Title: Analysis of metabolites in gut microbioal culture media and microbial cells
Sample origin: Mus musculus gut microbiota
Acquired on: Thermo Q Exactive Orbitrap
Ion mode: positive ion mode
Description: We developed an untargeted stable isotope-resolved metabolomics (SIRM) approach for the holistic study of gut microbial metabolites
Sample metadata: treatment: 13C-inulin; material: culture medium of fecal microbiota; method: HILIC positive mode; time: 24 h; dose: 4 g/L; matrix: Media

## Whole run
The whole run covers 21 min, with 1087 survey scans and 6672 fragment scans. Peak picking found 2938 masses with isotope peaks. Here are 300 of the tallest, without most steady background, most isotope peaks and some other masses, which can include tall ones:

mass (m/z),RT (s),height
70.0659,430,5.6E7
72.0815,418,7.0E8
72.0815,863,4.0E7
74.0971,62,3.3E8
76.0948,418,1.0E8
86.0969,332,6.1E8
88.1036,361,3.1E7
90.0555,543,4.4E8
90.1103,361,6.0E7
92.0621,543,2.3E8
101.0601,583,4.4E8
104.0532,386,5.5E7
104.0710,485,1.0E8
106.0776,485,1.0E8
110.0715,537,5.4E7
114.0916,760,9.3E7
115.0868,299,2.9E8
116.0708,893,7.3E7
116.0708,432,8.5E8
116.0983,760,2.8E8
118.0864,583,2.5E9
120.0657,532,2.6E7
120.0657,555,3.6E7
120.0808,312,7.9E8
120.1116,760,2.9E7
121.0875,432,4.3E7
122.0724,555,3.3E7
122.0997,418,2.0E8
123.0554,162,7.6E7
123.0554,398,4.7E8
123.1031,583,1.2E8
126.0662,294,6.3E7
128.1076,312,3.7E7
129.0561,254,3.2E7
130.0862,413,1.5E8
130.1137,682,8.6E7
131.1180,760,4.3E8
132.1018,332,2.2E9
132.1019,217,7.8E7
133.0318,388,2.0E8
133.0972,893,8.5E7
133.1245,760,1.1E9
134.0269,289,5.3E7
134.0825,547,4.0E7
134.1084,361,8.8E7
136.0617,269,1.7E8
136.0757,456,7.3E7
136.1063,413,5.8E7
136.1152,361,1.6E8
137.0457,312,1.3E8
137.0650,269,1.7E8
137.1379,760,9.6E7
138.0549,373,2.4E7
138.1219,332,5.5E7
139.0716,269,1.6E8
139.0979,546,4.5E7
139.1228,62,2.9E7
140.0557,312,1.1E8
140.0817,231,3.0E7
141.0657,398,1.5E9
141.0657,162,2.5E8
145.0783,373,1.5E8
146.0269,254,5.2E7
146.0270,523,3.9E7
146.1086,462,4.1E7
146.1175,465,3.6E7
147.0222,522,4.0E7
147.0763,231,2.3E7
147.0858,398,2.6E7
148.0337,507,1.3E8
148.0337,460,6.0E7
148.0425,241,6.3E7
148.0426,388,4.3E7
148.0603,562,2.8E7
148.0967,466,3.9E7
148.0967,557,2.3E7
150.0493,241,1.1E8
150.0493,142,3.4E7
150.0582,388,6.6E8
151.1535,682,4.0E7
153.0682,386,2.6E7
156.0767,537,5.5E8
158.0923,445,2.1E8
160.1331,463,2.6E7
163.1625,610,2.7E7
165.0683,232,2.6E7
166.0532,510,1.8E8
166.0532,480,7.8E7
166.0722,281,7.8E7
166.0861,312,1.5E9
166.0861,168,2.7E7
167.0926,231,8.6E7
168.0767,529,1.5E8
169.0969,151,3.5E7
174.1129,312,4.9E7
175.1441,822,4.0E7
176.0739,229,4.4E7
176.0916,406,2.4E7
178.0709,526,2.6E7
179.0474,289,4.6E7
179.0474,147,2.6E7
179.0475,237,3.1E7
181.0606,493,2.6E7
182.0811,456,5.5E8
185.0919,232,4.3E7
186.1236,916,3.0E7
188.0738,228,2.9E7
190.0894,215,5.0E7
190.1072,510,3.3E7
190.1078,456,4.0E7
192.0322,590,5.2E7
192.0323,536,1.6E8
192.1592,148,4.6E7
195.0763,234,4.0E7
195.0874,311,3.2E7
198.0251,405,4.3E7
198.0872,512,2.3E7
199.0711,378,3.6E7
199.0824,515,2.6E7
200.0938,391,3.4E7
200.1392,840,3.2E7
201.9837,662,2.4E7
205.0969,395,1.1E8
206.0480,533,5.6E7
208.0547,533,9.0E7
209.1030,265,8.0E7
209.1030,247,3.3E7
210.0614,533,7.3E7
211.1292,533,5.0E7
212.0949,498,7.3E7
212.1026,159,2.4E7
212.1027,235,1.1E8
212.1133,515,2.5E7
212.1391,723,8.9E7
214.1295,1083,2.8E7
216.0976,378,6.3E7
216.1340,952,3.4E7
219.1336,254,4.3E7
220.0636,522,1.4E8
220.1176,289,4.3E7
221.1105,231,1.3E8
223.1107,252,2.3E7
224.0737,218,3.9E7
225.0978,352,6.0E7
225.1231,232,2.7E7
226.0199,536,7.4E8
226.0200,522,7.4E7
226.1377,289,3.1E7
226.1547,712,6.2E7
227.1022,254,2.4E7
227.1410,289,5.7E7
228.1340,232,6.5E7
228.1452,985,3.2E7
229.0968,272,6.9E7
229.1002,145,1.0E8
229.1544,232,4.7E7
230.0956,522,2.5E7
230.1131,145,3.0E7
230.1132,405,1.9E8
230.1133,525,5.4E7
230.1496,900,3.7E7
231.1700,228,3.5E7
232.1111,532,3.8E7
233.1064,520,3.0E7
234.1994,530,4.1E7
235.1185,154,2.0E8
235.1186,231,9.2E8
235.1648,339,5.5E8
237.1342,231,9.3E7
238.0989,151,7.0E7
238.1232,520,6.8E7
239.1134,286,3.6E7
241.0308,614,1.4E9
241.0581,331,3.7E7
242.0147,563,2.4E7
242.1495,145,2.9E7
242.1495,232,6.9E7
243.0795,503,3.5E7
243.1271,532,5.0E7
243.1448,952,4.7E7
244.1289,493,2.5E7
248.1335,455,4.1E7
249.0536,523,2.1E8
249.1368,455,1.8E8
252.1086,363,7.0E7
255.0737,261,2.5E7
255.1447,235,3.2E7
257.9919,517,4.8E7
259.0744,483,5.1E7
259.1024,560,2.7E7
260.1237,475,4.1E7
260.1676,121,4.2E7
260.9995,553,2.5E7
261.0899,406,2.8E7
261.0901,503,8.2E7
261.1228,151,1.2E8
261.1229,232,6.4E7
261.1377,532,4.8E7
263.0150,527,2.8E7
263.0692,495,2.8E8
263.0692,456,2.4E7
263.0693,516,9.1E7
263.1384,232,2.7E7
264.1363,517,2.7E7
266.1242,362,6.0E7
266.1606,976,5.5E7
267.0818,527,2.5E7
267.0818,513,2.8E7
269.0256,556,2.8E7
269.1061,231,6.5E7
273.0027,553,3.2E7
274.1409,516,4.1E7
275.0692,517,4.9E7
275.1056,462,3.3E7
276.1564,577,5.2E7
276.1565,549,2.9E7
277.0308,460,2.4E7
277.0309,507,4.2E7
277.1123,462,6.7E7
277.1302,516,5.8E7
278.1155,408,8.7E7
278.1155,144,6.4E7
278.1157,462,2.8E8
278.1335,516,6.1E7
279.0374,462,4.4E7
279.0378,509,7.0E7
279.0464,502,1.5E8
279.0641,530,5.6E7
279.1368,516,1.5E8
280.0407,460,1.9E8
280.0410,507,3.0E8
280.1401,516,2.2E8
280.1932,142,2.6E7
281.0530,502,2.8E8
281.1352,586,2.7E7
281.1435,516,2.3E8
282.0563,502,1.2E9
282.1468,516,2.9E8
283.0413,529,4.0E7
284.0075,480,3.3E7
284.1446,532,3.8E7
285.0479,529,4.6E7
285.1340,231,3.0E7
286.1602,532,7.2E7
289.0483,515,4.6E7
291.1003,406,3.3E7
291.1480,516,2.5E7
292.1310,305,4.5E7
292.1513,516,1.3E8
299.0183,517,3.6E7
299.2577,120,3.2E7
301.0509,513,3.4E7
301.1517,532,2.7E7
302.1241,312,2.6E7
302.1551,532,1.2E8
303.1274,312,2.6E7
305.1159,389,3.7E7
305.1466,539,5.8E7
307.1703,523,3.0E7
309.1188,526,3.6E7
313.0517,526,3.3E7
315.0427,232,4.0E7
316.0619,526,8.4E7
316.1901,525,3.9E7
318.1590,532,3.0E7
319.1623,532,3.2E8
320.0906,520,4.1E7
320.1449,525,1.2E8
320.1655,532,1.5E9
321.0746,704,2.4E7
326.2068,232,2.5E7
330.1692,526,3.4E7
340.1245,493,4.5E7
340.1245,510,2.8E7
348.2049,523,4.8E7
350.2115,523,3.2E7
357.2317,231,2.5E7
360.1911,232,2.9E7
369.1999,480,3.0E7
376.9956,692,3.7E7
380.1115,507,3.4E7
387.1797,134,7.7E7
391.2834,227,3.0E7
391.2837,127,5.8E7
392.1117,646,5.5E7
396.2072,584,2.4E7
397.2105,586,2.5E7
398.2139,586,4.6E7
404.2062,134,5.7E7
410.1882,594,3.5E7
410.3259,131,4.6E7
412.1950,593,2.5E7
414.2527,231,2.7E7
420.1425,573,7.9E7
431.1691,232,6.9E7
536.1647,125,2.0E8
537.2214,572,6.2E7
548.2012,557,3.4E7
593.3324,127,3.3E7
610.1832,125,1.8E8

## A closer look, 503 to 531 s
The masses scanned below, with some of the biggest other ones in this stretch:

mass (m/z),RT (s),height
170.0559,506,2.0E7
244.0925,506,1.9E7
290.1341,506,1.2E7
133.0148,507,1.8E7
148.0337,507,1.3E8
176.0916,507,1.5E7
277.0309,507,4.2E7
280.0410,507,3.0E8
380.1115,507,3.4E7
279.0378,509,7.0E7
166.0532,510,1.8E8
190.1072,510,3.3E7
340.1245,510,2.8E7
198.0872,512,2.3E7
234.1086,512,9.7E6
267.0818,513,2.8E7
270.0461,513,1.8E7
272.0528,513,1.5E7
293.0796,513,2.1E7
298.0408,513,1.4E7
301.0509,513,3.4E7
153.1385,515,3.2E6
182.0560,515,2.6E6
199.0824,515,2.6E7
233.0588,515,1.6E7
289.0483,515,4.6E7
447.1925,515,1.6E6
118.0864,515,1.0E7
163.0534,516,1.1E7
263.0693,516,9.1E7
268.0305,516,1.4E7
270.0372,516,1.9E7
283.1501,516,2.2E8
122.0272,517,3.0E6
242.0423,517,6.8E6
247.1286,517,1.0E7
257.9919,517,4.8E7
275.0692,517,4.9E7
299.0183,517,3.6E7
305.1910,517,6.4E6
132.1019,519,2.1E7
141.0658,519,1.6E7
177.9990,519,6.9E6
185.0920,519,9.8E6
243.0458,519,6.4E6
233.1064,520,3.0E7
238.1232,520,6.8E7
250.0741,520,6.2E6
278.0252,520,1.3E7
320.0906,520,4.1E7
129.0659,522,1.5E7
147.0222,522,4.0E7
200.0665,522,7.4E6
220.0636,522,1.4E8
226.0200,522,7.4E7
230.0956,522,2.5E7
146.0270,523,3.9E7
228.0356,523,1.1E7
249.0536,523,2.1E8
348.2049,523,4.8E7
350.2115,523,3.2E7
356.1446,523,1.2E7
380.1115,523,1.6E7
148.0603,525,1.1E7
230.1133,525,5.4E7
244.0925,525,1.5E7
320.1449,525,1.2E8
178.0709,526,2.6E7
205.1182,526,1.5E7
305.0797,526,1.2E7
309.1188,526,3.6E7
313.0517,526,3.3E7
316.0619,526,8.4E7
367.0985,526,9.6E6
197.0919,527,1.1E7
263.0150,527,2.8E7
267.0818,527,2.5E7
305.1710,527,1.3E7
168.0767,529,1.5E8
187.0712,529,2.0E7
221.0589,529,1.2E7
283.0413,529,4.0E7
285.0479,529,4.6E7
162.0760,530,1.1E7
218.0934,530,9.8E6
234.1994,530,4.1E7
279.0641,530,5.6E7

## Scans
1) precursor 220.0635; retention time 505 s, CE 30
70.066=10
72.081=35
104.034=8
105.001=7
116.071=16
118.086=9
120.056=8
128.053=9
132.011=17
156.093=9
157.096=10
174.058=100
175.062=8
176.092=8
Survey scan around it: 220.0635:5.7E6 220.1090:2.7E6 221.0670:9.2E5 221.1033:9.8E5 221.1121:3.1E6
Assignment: Likely formula C8H13NO4S ([M+H]+, ion C8H14NO4S+). Likely class: Carboxylic acids and derivatives.
Peak formulas, by exact mass:
- 70.066 C4H8N+ (C4H6O4S lost)
- 72.081 C4H10N+ (C4H4O4S lost)
- 104.034 C3H6NO3+ (C5H8OS lost)
- 105.001 C3H5O2S+ (C5H9NO2 lost)
- 116.071 C5H10NO2+ (C3H4O2S lost)
- 118.086 C5H12NO2+ (C3H2O2S lost)
- 128.053 C6H10NS+ (C2H4O4 lost)
- 132.011 C4H6NO2S+ (C4H8O2 lost)
- 174.058 C7H12NO2S+ (CH2O2 lost)
- 176.092 C7H14NO4+ (CS lost)
Structure candidates for C8H13NO4S [M+H]+, most likely first:
- 12% CC1(C)SCC(C(=O)O)NC1C(=O)O (in silico)
- 3% CCC(C(=O)O)C1NC(C(=O)O)CS1 (in silico)
- 85% other

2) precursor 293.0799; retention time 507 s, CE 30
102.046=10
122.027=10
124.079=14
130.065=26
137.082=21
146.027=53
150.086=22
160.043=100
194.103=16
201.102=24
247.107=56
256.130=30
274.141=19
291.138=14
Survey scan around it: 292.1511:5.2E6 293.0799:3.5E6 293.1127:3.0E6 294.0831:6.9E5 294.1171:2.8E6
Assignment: The ion is C10H17N2O6S+. A better scan would help confirm this.

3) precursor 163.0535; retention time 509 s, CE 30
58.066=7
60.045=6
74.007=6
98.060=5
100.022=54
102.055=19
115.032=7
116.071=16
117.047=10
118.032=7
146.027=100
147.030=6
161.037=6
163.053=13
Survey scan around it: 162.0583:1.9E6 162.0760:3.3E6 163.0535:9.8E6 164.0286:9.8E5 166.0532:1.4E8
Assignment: The ion is C5H11N2O2S+. Likely class: Carboxylic acids and derivatives.
Peak formulas, by exact mass:
- 58.066 C3H8N+ (C2H3NO2S lost)
- 60.045 C2H6NO+ (C3H5NOS lost)
- 74.007 C2H4NS+ (C3H7NO2 lost)
- 98.060 C5H8NO+ (H3NOS lost)
- 100.022 C4H6NS+ (CH5NO2 lost)
- 102.055 C4H8NO2+ (CH3NS lost)
- 115.032 C4H7N2S+ (CH4O2 lost)
- 116.071 C5H10NO2+ (HNS lost)
- 117.047 C4H9N2S+ (CH2O2 lost)
- 118.032 C4H8NOS+ (CH3NO lost)
- 146.027 C5H8NO2S+ (NH3 lost)
- 163.053 C5H11N2O2S+ (precursor)
Structure candidates for C5H10N2O2S [M+H]+, most likely first:
- 15% 2-amino-3-(2-iminoethylsulfanyl)propanoic acid, N=CCSCC(N)C(=O)O
- 5% NCC1NC(C(=O)O)CS1 (in silico)
- 80% other

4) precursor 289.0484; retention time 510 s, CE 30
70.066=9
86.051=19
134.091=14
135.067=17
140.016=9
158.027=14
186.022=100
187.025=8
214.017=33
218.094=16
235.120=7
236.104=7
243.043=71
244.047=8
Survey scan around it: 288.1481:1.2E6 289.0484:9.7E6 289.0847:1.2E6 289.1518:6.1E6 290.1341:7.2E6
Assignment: Likely formula C10H12N2O6S ([M+H]+, ion C10H13N2O6S+). Likely class: Carboxylic acids and derivatives.
Peak formulas, by exact mass:
- 70.066 C4H8N+
- 140.016 C6H6NOS+ (C4H7NO5 lost)
- 158.027 C6H8NO2S+ (C4H5NO4 lost)
- 186.022 C7H8NO3S+ (C3H5NO3 lost)
- 214.017 C8H8NO4S+ (C2H5NO2 lost)
- 243.043 C9H11N2O4S+ (CH2O2 lost)

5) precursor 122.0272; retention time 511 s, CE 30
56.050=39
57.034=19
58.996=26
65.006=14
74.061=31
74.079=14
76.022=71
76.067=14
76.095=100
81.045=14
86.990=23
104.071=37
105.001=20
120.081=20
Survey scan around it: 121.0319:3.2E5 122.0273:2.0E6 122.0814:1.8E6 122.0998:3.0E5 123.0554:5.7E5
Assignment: The ion is C3H8NO2S+. The spectrum may be mixed.
Peak formulas, by exact mass:
- 56.050 C3H6N+ (H2O2S lost)
- 57.034 C3H5O+ (H3NOS lost)
- 58.996 C2H3S+ (CH5NO2 lost)
- 65.006 CH5OS+ (C2H3NO lost)
- 74.061 C3H8NO+ (OS lost)
- 76.022 C2H6NS+ (CH2O2 lost)
- 86.990 C3H3OS+ (H2O + NH3 lost)
- 105.001 C3H5O2S+ (NH3 lost)

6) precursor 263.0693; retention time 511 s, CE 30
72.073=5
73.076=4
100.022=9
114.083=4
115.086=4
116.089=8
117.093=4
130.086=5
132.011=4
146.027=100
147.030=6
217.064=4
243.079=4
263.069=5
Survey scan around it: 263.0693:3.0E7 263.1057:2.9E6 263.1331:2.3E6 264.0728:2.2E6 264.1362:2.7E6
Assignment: Likely formula C9H14N2O5S ([M+H]+, ion C9H15N2O5S+). Likely class: Carboxylic acids and derivatives.
Peak formulas, by exact mass:
- 73.076 C3H9N2+ (C6H6O5S lost)
- 100.022 C4H6NS+ (C5H9NO5 lost)
- 130.086 C6H12NO2+ (C3H3NO3S lost)
- 146.027 C5H8NO2S+ (C4H7NO3 lost)
- 263.069 C9H15N2O5S+ (precursor)
Structure candidates for C9H14N2O5S [M+H]+, most likely first:
- 19% CC(NC(=O)C1(C)NC(C(=O)O)CS1)C(=O)O (in silico)
- 81% other

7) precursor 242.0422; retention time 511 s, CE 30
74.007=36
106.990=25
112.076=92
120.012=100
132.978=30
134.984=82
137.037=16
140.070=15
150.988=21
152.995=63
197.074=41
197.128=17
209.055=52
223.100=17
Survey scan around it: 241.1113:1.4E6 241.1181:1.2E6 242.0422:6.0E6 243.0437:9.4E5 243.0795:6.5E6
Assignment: The ion is C8H13KNO5+. This ion alone may not settle the call.

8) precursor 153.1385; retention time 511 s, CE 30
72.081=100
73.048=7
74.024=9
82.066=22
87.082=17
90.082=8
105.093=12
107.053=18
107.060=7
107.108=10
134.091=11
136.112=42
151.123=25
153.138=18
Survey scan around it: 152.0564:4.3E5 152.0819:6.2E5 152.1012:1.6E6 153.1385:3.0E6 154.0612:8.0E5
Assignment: The ion is C9H17N2+.
Peak formulas, by exact mass:
- 72.081 C4H10N+ (C5H7N lost)
- 82.066 C5H8N+ (C4H9N lost)
- 136.112 C9H14N+ (NH3 lost)
- 153.138 C9H17N2+ (precursor)

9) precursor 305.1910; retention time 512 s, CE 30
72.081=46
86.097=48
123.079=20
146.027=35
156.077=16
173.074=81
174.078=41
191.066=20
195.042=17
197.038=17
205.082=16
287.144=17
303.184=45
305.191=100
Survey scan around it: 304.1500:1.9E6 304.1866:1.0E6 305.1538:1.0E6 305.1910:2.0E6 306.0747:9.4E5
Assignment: Small ions: 86.097 C5H12N+, 72.081 C4H10N+. The spectrum may be mixed.

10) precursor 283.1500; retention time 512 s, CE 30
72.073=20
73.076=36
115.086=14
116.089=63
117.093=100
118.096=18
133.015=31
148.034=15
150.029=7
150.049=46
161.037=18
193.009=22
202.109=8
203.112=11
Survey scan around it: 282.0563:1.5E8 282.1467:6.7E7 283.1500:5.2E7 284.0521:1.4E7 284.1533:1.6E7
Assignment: Small ions: 150.029 C6H4N3O2+, 115.086 C5H11N2O+, 73.076 C3H9N2+.

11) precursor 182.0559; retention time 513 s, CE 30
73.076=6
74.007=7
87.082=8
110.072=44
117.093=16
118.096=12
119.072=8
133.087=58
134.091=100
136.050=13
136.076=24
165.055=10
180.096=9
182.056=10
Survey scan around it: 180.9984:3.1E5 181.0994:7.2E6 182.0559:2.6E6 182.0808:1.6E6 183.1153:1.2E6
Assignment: The ion is C7H8N3O3+. This ion alone may not settle the call. Some main peaks are unassigned, so the spectrum may be mixed.

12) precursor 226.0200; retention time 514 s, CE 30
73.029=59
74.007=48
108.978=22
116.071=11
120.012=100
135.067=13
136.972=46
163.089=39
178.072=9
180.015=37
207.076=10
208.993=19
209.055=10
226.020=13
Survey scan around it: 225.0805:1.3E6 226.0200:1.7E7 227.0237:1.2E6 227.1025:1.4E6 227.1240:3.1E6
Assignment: Likely formula C6H11NO4S2 ([M+H]+, ion C6H12NO4S2+). Likely class: Carboxylic acids and derivatives.
Peak formulas, by exact mass:
- 73.029 C3H5O2+ (C3H7NO2S2 lost)
- 74.007 C2H4NS+ (C4H8O4S lost)
- 108.978 C2H5OS2+ (C4H7NO3 lost)
- 116.071 C5H10NO2+ (CH2O2S2 lost)
- 120.012 C3H6NO2S+ (C3H6O2S lost)
- 136.972 C3H5O2S2+ (C3H7NO2 lost)
- 180.015 C5H10NO2S2+ (CH2O2 lost)
- 208.993 C6H9O4S2+ (NH3 lost)
- 226.020 C6H12NO4S2+ (precursor)
Structure candidates for C6H11NO4S2 [M+H]+, most likely first:
- 15% 2-amino-3-(2-formyloxyethyldisulfanyl)propanoic acid, NC(CSSCCOC=O)C(=O)O
- 6% 2-amino-3-(2-carboxyethyldisulfanyl)propanoic acid, NC(CSSCCC(=O)O)C(=O)O (in silico)
- 5% 2-amino-3-(1-carboxyethyldisulfanyl)propanoic acid, CC(SSCC(N)C(=O)O)C(=O)O
- 74% other

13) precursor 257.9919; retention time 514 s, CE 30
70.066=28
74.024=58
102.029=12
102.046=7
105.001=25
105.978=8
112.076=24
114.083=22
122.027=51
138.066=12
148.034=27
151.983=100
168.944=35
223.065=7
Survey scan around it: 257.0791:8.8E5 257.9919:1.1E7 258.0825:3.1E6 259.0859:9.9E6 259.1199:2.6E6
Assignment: Likely formula C6H11NO4S3 ([M+H]+, ion C6H12NO4S3+). Likely class: Carboxylic acids and derivatives.
Peak formulas, by exact mass:
- 70.066 C4H8N+ (C2H4O4S3 lost)
- 74.024 C2H4NO2+ (C4H8O2S3 lost)
- 105.001 C3H5O2S+ (C3H7NO2S2 lost)
- 105.978 C2H4NS2+ (C4H8O4S lost)
- 112.076 C6H10NO+ (H2O3S3 lost)
- 122.027 C3H8NO2S+ (C3H4O2S2 lost)
- 151.983 C3H6NO2S2+ (C3H6O2S lost)
- 168.944 C3H5O2S3+ (C3H7NO2 lost)
Structure candidates for C6H11NO4S3 [M+H]+, most likely first:
- 13% NC(CSSSCCC(=O)O)C(=O)O (in silico)
- 87% other

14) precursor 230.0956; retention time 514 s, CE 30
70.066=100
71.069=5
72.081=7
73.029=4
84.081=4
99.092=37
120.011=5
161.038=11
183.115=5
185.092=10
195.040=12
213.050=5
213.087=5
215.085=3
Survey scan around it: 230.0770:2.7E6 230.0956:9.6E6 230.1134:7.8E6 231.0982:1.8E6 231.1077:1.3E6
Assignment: Best ion formula, uncertain: C9H16N3O2S+. The spectrum may be mixed.
Peak formulas, by exact mass:
- 70.066 C4H8N+ (C5H8N2O2S lost)
- 72.081 C4H10N+ (C5H6N2O2S lost)
- 84.081 C5H10N+ (C4H6N2O2S lost)
- 99.092 C5H11N2+ (C4H5NO2S lost)
- 120.011 C3H6NO2S+ (C6H10N2 lost)
- 161.038 C5H9N2O2S+ (C4H7N lost)

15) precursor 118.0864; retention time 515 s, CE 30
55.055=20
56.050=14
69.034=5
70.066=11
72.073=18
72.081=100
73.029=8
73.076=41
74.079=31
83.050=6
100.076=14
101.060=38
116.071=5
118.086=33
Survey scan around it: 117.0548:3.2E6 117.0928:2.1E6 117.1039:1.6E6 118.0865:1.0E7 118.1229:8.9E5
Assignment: The ion is C5H12NO2+.
Peak formulas, by exact mass:
- 55.055 C4H7+ (CH5NO2 lost)
- 56.050 C3H6N+ (C2H6O2 lost)
- 69.034 C4H5O+
- 70.066 C4H8N+ (CH4O2 lost)
- 72.081 C4H10N+ (CH2O2 lost)
- 73.029 C3H5O2+ (C2H7N lost)
- 83.050 C5H7O+ (H2O + NH3 lost)
- 100.076 C5H10NO+ (H2O lost)
- 101.060 C5H9O2+ (NH3 lost)
- 118.086 C5H12NO2+ (precursor)

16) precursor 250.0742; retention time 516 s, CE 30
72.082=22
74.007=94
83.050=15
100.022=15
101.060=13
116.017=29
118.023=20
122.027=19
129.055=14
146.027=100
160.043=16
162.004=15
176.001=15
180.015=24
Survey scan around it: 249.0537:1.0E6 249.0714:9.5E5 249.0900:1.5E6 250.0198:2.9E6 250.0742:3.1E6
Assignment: Best ion formula, uncertain: C9H16NO5S+. The spectrum may be mixed.
Peak formulas, by exact mass:
- 72.082 C4H10N+ (C5H6O5S lost)
- 74.007 C2H4NS+ (C7H12O5 lost)
- 83.050 C5H7O+ (C4H9NO4S lost)
- 100.022 C4H6NS+ (C5H10O5 lost)
- 101.060 C5H9O2+ (C4H7NO3S lost)
- 116.017 C4H6NOS+ (C5H10O4 lost)
- 122.027 C3H8NO2S+ (C6H8O3 lost)
- 129.055 C6H9O3+ (C3H7NO2S lost)
- 146.027 C5H8NO2S+ (C4H8O3 lost)
- 160.043 C6H10NO2S+ (C3H6O3 lost)
- 176.001 C5H6NO4S+ (C4H10O lost)

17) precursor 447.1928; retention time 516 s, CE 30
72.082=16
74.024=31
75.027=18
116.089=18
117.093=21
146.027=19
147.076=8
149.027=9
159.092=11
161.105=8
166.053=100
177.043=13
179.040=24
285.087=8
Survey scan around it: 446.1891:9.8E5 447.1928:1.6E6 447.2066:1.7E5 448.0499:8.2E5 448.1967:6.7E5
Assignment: Small ions: 159.092 C10H11N2+, 147.076 C5H11N2O3+, 74.024 C2H4NO2+, 72.082 C4H10N+.

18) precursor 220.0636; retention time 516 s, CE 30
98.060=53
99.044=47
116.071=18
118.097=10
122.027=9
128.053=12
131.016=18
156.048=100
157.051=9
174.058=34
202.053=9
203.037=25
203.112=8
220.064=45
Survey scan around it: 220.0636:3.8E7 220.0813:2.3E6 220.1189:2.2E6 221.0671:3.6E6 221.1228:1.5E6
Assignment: Likely formula C8H13NO4S ([M+H]+, ion C8H14NO4S+). Likely class: Carboxylic acids and derivatives.
Peak formulas, by exact mass:
- 98.060 C5H8NO+ (C3H6O3S lost)
- 99.044 C5H7O2+ (C3H7NO2S lost)
- 116.071 C5H10NO2+ (C3H4O2S lost)
- 122.027 C3H8NO2S+ (C5H6O2 lost)
- 128.053 C6H10NS+ (C2H4O4 lost)
- 131.016 C5H7O2S+ (C3H7NO2 lost)
- 156.048 C7H10NOS+ (CH2O2 + H2O lost)
- 174.058 C7H12NO2S+ (CH2O2 lost)
- 202.053 C8H12NO3S+ (H2O lost)
- 203.037 C8H11O4S+ (NH3 lost)
- 220.064 C8H14NO4S+ (precursor)
Structure candidates for C8H13NO4S [M+H]+, most likely first:
- 13% O=C(O)CCCC1NC(C(=O)O)CS1 (in silico)
- 87% other

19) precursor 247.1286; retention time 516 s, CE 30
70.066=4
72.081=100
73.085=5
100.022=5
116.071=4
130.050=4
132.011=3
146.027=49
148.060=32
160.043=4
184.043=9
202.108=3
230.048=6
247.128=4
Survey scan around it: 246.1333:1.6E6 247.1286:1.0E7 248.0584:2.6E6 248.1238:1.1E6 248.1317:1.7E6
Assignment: Likely formula C10H18N2O5 ([M+H]+, ion C10H19N2O5+). Likely class: Carboxylic acids and derivatives.
Peak formulas, by exact mass:
- 70.066 C4H8N+ (C6H11NO5 lost)
- 72.081 C4H10N+ (C6H9NO5 lost)
- 130.050 C5H8NO3+ (C5H11NO2 lost)
- 148.060 C5H10NO4+ (C5H9NO lost)
- 247.128 C10H19N2O5+ (precursor)

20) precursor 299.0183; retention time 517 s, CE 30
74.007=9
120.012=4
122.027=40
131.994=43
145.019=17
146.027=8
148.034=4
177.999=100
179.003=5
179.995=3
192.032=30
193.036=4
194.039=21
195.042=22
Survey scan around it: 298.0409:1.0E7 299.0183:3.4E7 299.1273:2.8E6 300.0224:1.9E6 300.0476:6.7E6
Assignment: Likely formula C8H14N2O4S3 ([M+H]+, ion C8H15N2O4S3+). Likely class: Carboxylic acids and derivatives.
Peak formulas, by exact mass:
- 74.007 C2H4NS+
- 122.027 C3H8NO2S+ (C5H7NO2S2 lost)
- 131.994 C4H6NS2+ (C4H9NO4S lost)
- 146.027 C5H8NO2S+ (C3H7NO2S2 lost)
- 177.999 C5H8NO2S2+ (C3H7NO2S lost)
- 192.032 C6H10NO4S+ (C2H5NS2 lost)
Structure candidates for C8H14N2O4S3 [M+H]+, most likely first:
- 20% NC(CSSCC1NC(C(=O)O)CS1)C(=O)O
- 80% other

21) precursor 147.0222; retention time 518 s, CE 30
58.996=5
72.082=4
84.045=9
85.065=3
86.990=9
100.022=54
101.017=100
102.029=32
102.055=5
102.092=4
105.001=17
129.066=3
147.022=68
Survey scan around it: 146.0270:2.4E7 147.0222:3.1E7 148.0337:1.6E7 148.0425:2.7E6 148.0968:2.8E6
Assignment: Likely formula C4H6N2O2S ([M+H]+, ion C4H7N2O2S+). Likely class: Carboxylic acids and derivatives.
Peak formulas, by exact mass:
- 58.996 C2H3S+ (C2H4N2O2 lost)
- 84.045 C4H6NO+ (HNOS lost)
- 86.990 C3H3OS+ (CH4N2O lost)
- 101.017 C3H5N2S+ (CH2O2 lost)
- 105.001 C3H5O2S+ (CH2N2 lost)
- 147.022 C4H7N2O2S+ (precursor)
Structure candidates for C4H6N2O2S [M+H]+, most likely first:
- 29% 2-Aminothiazoline-4-carboxylic acid, NC1=NC(C(=O)O)CS1
- 3% 2-amino-3-isothiocyanatopropanoic acid, NC(CN=C=S)C(=O)O
- 68% other

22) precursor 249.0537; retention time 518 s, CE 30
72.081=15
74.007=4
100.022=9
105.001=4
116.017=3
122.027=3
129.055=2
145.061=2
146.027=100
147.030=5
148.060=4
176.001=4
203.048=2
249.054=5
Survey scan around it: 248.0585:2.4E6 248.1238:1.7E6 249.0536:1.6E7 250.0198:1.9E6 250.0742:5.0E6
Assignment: Likely formula C8H12N2O5S ([M+H]+, ion C8H13N2O5S+). Likely class: Carboxylic acids and derivatives.
Peak formulas, by exact mass:
- 72.081 C4H10N+ (C4H3NO5S lost)
- 74.007 C2H4NS+ (C6H9NO5 lost)
- 100.022 C4H6NS+ (C4H7NO5 lost)
- 146.027 C5H8NO2S+ (C3H5NO3 lost)
- 249.054 C8H13N2O5S+ (precursor)
Structure candidates for C8H12N2O5S [M+H]+, most likely first:
- 16% CC1(C(=O)NCC(=O)O)NC(C(=O)O)CS1 (in silico)
- 3% O=C(O)CNC(=O)C1CSCC(C(=O)O)N1 (in silico)
- 81% other

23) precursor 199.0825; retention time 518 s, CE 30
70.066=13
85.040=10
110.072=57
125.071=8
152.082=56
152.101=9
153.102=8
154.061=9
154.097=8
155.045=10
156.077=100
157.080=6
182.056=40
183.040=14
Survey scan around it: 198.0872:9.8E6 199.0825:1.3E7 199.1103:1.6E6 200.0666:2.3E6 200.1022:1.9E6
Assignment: Likely 2-(carbamoylamino)-3-(1H-imidazol-5-yl)propanoic acid, NC(=O)NC(Cc1cnc[nH]1)C(=O)O (C7H10N4O3, [M+H]+). Likely class: Carboxylic acids and derivatives.
Peak formulas, by exact mass:
- 70.066 C4H8N+ (C3H3N3O3 lost)
- 85.040 C3H5N2O+ (C4H6N2O2 lost)
- 110.072 C5H8N3+ histidine immonium
- 125.071 C6H9N2O+ (CH2N2O2 lost)
- 154.061 C6H8N3O2+ (CH3NO lost)
- 155.045 C6H7N2O3+ (CH4N2 lost)
- 156.077 C6H10N3O2+ (HNCO lost)
- 182.056 C7H8N3O3+ (NH3 lost)
Structure candidates for C7H10N4O3 [M+H]+, most likely first:
- 71% 2-(carbamoylamino)-3-(1H-imidazol-5-yl)propanoic acid, NC(=O)NC(Cc1cnc[nH]1)C(=O)O
- 29% other

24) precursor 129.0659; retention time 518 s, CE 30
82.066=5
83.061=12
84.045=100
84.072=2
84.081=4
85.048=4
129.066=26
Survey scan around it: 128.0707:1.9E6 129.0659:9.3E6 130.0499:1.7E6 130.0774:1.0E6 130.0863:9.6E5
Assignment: The ion is C5H9N2O2+. Likely class: Carboxylic acids and derivatives.
Peak formulas, by exact mass:
- 83.061 C4H7N2+ (CH2O2 lost)
- 84.045 C4H6NO+ (CH3NO lost)
- 129.066 C5H9N2O2+ (precursor)

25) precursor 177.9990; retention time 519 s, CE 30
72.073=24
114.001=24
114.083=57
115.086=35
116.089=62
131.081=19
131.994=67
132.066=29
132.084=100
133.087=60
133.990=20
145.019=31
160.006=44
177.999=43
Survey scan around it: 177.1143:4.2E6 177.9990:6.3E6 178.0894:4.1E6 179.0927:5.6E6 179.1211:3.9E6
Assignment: Comes out with scan 20, which has this ion among its fragments, so it may be a piece formed before the scan. Going by this scan only: Best ion formula, uncertain: C5H8NO2S2+. The call may need more than this one scan. Some main peaks are unassigned, so the spectrum may be mixed. The spectrum may be mixed.

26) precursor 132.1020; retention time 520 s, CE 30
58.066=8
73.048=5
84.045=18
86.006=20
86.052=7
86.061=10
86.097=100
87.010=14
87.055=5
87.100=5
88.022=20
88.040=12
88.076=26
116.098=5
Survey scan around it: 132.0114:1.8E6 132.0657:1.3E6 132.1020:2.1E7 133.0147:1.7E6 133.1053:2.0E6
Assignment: The ion is C6H14NO2+. Likely class: Carboxylic acids and derivatives. May be an in-source fragment.
Peak formulas, by exact mass:
- 58.066 C3H8N+ (C3H6O2 lost)
- 84.045 C4H6NO+
- 86.061 C4H8NO+ (C2H6O lost)
- 86.097 C5H12N+ (CH2O2 lost)
- 88.040 C3H6NO2+ (C3H8 lost)
- 88.076 C4H10NO+ (C2H4O lost)

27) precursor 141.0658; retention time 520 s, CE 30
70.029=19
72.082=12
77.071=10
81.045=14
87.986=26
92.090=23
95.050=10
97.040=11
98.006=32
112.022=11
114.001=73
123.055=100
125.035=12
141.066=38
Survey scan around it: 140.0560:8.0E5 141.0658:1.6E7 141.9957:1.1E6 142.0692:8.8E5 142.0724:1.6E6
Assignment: Likely formula C6H8N2O2 ([M+H]+, ion C6H9N2O2+).

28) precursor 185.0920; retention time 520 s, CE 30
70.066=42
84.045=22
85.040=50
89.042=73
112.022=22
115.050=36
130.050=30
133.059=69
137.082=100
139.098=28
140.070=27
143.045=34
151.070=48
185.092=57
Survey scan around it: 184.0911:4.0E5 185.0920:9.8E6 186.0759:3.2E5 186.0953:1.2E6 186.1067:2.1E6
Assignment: Best ion formula, uncertain: C8H13N2O3+.

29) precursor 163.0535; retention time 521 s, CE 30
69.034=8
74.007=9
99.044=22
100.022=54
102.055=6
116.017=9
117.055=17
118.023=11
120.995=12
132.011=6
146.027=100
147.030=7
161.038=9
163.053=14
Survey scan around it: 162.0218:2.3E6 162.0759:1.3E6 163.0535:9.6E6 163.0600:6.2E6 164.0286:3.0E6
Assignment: The ion is C5H11N2O2S+. Likely class: Carboxylic acids and derivatives.
Peak formulas, by exact mass:
- 69.034 C4H5O+ (CH6N2OS lost)
- 74.007 C2H4NS+ (C3H7NO2 lost)
- 99.044 C5H7O2+ (H4N2S lost)
- 100.022 C4H6NS+ (CH5NO2 lost)
- 102.055 C4H8NO2+ (CH3NS lost)
- 116.017 C4H6NOS+ (CH5NO lost)
- 132.011 C4H6NO2S+ (CH5N lost)
- 146.027 C5H8NO2S+ (NH3 lost)
- 163.053 C5H11N2O2S+ (precursor)
Structure candidates for C5H10N2O2S [M+H]+, most likely first:
- 15% 2-amino-3-(2-iminoethylsulfanyl)propanoic acid, N=CCSCC(N)C(=O)O
- 5% NCC1NC(C(=O)O)CS1 (in silico)
- 80% other

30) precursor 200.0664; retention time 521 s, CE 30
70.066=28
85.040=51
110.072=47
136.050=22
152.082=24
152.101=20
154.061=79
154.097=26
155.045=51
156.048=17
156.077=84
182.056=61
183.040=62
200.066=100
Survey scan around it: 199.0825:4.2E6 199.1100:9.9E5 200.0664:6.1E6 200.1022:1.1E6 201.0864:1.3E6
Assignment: Likely formula C7H9N3O4 ([M+H]+, ion C7H10N3O4+).
Peak formulas, by exact mass:
- 70.066 C4H8N+ (C3H2N2O4 lost)
- 85.040 C3H5N2O+ (C4H5NO3 lost)
- 110.072 C5H8N3+ (C2H2O4 lost)
- 136.050 C6H6N3O+ (CH2O2 + H2O lost)
- 154.061 C6H8N3O2+ (CH2O2 lost)
- 155.045 C6H7N2O3+ (CH3NO lost)
- 156.077 C6H10N3O2+ (CO2 lost)
- 182.056 C7H8N3O3+ (H2O lost)
- 183.040 C7H7N2O4+ (NH3 lost)
- 200.066 C7H10N3O4+ (precursor)

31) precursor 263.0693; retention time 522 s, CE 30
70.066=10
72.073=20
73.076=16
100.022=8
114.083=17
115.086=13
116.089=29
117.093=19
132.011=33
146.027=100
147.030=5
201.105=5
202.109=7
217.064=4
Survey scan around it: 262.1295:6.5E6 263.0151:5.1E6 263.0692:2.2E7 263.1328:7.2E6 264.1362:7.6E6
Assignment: Likely formula C9H14N2O5S ([M+H]+, ion C9H15N2O5S+). Likely class: Carboxylic acids and derivatives.
Peak formulas, by exact mass:
- 70.066 C4H8N+ (C5H7NO5S lost)
- 73.076 C3H9N2+ (C6H6O5S lost)
- 100.022 C4H6NS+ (C5H9NO5 lost)
- 115.086 C5H11N2O+ (C4H4O4S lost)
- 132.011 C4H6NO2S+ (C5H9NO3 lost)
- 146.027 C5H8NO2S+ (C4H7NO3 lost)
- 217.064 C8H13N2O3S+ (CH2O2 lost)

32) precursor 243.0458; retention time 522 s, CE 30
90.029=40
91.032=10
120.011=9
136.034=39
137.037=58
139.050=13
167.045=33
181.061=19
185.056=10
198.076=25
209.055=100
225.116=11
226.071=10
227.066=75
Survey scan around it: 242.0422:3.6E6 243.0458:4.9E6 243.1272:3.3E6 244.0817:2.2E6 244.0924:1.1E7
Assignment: The ion is C6H15N2O4S2+. This ion alone may not settle the call. Some main peaks are unassigned, so the spectrum may be mixed. The spectrum may be mixed.

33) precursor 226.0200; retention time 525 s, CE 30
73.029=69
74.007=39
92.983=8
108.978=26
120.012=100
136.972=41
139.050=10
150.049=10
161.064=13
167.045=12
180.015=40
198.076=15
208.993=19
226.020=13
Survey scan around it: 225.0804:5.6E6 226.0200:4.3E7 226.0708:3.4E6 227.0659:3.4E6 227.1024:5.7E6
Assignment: Likely formula C6H11NO4S2 ([M+H]+, ion C6H12NO4S2+). Likely class: Carboxylic acids and derivatives.
Peak formulas, by exact mass:
- 73.029 C3H5O2+ (C3H7NO2S2 lost)
- 74.007 C2H4NS+ (C4H8O4S lost)
- 92.983 C2H5S2+ (C4H7NO4 lost)
- 108.978 C2H5OS2+ (C4H7NO3 lost)
- 120.012 C3H6NO2S+ (C3H6O2S lost)
- 136.972 C3H5O2S2+ (C3H7NO2 lost)
- 180.015 C5H10NO2S2+ (CH2O2 lost)
- 208.993 C6H9O4S2+ (NH3 lost)
- 226.020 C6H12NO4S2+ (precursor)
Structure candidates for C6H11NO4S2 [M+H]+, most likely first:
- 15% 2-amino-3-(2-formyloxyethyldisulfanyl)propanoic acid, NC(CSSCCOC=O)C(=O)O
- 6% 2-amino-3-(2-carboxyethyldisulfanyl)propanoic acid, NC(CSSCCC(=O)O)C(=O)O (in silico)
- 5% 2-amino-3-(1-carboxyethyldisulfanyl)propanoic acid, CC(SSCC(N)C(=O)O)C(=O)O
- 74% other

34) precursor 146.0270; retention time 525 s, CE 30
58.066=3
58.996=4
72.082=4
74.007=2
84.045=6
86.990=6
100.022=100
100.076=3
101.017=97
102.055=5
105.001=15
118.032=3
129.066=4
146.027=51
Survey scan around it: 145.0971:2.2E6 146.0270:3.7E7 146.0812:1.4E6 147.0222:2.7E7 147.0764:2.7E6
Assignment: The ion is C5H8NO2S+. Likely class: Carboxylic acids and derivatives. May be an in-source fragment.
Peak formulas, by exact mass:
- 58.996 C2H3S+ (C3H5NO2 lost)
- 84.045 C4H6NO+ (CH2OS lost)
- 86.990 C3H3OS+ (C2H5NO lost)
- 100.022 C4H6NS+ (CH2O2 lost)
- 102.055 C4H8NO2+ (CS lost)
- 105.001 C3H5O2S+ (C2H3N lost)
- 146.027 C5H8NO2S+ (precursor)

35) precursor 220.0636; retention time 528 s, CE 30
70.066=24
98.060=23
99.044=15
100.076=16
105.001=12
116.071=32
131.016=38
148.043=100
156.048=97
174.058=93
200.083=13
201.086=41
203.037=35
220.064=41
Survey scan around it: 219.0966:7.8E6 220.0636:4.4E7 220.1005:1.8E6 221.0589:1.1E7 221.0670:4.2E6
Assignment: Likely formula C8H13NO4S ([M+H]+, ion C8H14NO4S+). Likely class: Carboxylic acids and derivatives.
Peak formulas, by exact mass:
- 70.066 C4H8N+ (C4H6O4S lost)
- 98.060 C5H8NO+ (C3H6O3S lost)
- 99.044 C5H7O2+ (C3H7NO2S lost)
- 100.076 C5H10NO+ (C3H4O3S lost)
- 105.001 C3H5O2S+ (C5H9NO2 lost)
- 116.071 C5H10NO2+ (C3H4O2S lost)
- 131.016 C5H7O2S+ (C3H7NO2 lost)
- 148.043 C5H10NO2S+ (C3H4O2 lost)
- 156.048 C7H10NOS+ (CH2O2 + H2O lost)
- 174.058 C7H12NO2S+ (CH2O2 lost)
- 203.037 C8H11O4S+ (NH3 lost)
- 220.064 C8H14NO4S+ (precursor)

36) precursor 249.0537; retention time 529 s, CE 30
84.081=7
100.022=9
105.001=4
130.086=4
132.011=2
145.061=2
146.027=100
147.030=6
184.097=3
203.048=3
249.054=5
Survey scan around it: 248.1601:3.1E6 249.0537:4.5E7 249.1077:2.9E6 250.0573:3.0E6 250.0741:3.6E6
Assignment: Likely formula C8H12N2O5S ([M+H]+, ion C8H13N2O5S+). Likely class: Carboxylic acids and derivatives.
Peak formulas, by exact mass:
- 84.081 C5H10N+ (C3H3NO5S lost)
- 100.022 C4H6NS+ (C4H7NO5 lost)
- 146.027 C5H8NO2S+ (C3H5NO3 lost)
- 249.054 C8H13N2O5S+ (precursor)
Structure candidates for C8H12N2O5S [M+H]+, most likely first:
- 16% CC1(C(=O)NCC(=O)O)NC(C(=O)O)CS1 (in silico)
- 3% O=C(O)CNC(=O)C1CSCC(C(=O)O)N1 (in silico)
- 81% other

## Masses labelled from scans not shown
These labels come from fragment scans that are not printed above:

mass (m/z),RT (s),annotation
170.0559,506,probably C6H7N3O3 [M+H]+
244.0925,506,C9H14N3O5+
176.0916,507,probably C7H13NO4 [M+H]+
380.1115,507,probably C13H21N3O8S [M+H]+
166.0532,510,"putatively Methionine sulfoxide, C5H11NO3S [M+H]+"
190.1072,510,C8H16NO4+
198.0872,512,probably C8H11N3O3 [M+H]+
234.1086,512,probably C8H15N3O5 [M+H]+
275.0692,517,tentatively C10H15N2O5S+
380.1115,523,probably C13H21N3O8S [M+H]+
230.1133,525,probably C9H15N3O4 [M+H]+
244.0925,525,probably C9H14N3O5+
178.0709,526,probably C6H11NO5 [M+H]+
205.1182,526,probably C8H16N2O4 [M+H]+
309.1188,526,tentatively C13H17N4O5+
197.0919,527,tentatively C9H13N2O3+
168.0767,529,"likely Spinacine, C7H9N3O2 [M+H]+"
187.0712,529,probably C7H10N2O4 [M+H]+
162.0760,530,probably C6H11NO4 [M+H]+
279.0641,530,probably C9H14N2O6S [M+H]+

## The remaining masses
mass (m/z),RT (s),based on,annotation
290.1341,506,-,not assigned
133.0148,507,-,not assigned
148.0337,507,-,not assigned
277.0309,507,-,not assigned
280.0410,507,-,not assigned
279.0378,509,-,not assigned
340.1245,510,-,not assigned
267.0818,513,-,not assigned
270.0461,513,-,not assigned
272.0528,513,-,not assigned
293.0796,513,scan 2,probably C10H17N2O6S+
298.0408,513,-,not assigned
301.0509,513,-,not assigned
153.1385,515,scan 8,C9H17N2+
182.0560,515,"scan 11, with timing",probably [M+H-NH3]+ of the molecule that gives 199.0824 (C7H10N4O3)
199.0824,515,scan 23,"likely 2-(carbamoylamino)-3-(1H-imidazol-5-yl)propanoic acid, C7H10N4O3 [M+H]+"
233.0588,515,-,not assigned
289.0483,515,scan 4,probably C10H12N2O6S [M+H]+
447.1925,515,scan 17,not assigned
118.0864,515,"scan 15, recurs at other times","C5H12NO2+ (perhaps background, or a peak's tail)"
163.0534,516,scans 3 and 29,C5H11N2O2S+
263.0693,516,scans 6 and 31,probably C9H14N2O5S [M+H]+
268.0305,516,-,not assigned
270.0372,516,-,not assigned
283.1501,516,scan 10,not assigned
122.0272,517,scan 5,C3H8NO2S+ (the spectrum may be mixed)
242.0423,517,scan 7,probably C8H13KNO5+
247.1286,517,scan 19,probably C10H18N2O5 [M+H]+
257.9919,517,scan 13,probably C6H11NO4S3 [M+H]+
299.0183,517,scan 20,probably C8H14N2O4S3 [M+H]+
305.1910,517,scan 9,not assigned
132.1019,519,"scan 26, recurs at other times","C6H14NO2+ (perhaps background, or a peak's tail)"
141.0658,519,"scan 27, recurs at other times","probably C6H8N2O2 [M+H]+ (perhaps background, or a peak's tail)"
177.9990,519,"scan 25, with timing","C5H8NO2S2+, probably an in-source fragment of the molecule that gives 299.0183 (C8H14N2O4S3)"
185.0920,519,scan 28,tentatively C8H13N2O3+
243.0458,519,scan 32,probably C6H15N2O4S2+ (the spectrum may be mixed)
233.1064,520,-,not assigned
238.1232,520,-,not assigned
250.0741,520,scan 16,tentatively C9H16NO5S+ (the spectrum may be mixed)
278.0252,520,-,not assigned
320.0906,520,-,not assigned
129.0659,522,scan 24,C5H9N2O2+
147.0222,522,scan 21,probably C4H6N2O2S [M+H]+
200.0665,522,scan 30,probably C7H9N3O4 [M+H]+
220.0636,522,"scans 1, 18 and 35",probably C8H13NO4S [M+H]+
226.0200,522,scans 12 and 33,probably C6H11NO4S2 [M+H]+
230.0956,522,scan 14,tentatively C9H16N3O2S+ (the spectrum may be mixed)
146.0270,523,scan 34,C5H8NO2S+
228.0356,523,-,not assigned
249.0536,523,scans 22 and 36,probably C8H12N2O5S [M+H]+
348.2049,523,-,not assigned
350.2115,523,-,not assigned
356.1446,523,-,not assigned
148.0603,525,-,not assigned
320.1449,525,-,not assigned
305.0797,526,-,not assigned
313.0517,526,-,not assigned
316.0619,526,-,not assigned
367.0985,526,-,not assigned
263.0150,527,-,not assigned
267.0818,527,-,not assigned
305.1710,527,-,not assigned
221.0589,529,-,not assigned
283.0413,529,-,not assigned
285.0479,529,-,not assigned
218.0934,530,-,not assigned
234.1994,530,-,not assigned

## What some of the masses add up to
- At 515 s, 2 masses probably come from one molecule, likely 2-(carbamoylamino)-3-(1H-imidazol-5-yl)propanoic acid (C7H10N4O3): 199.0824 [M+H]+ and 182.0560 [M+H-NH3]+.
- At 517 s, 2 masses probably come from one molecule, C8H14N2O4S3: 299.0183 [M+H]+ and 177.9990 fragment.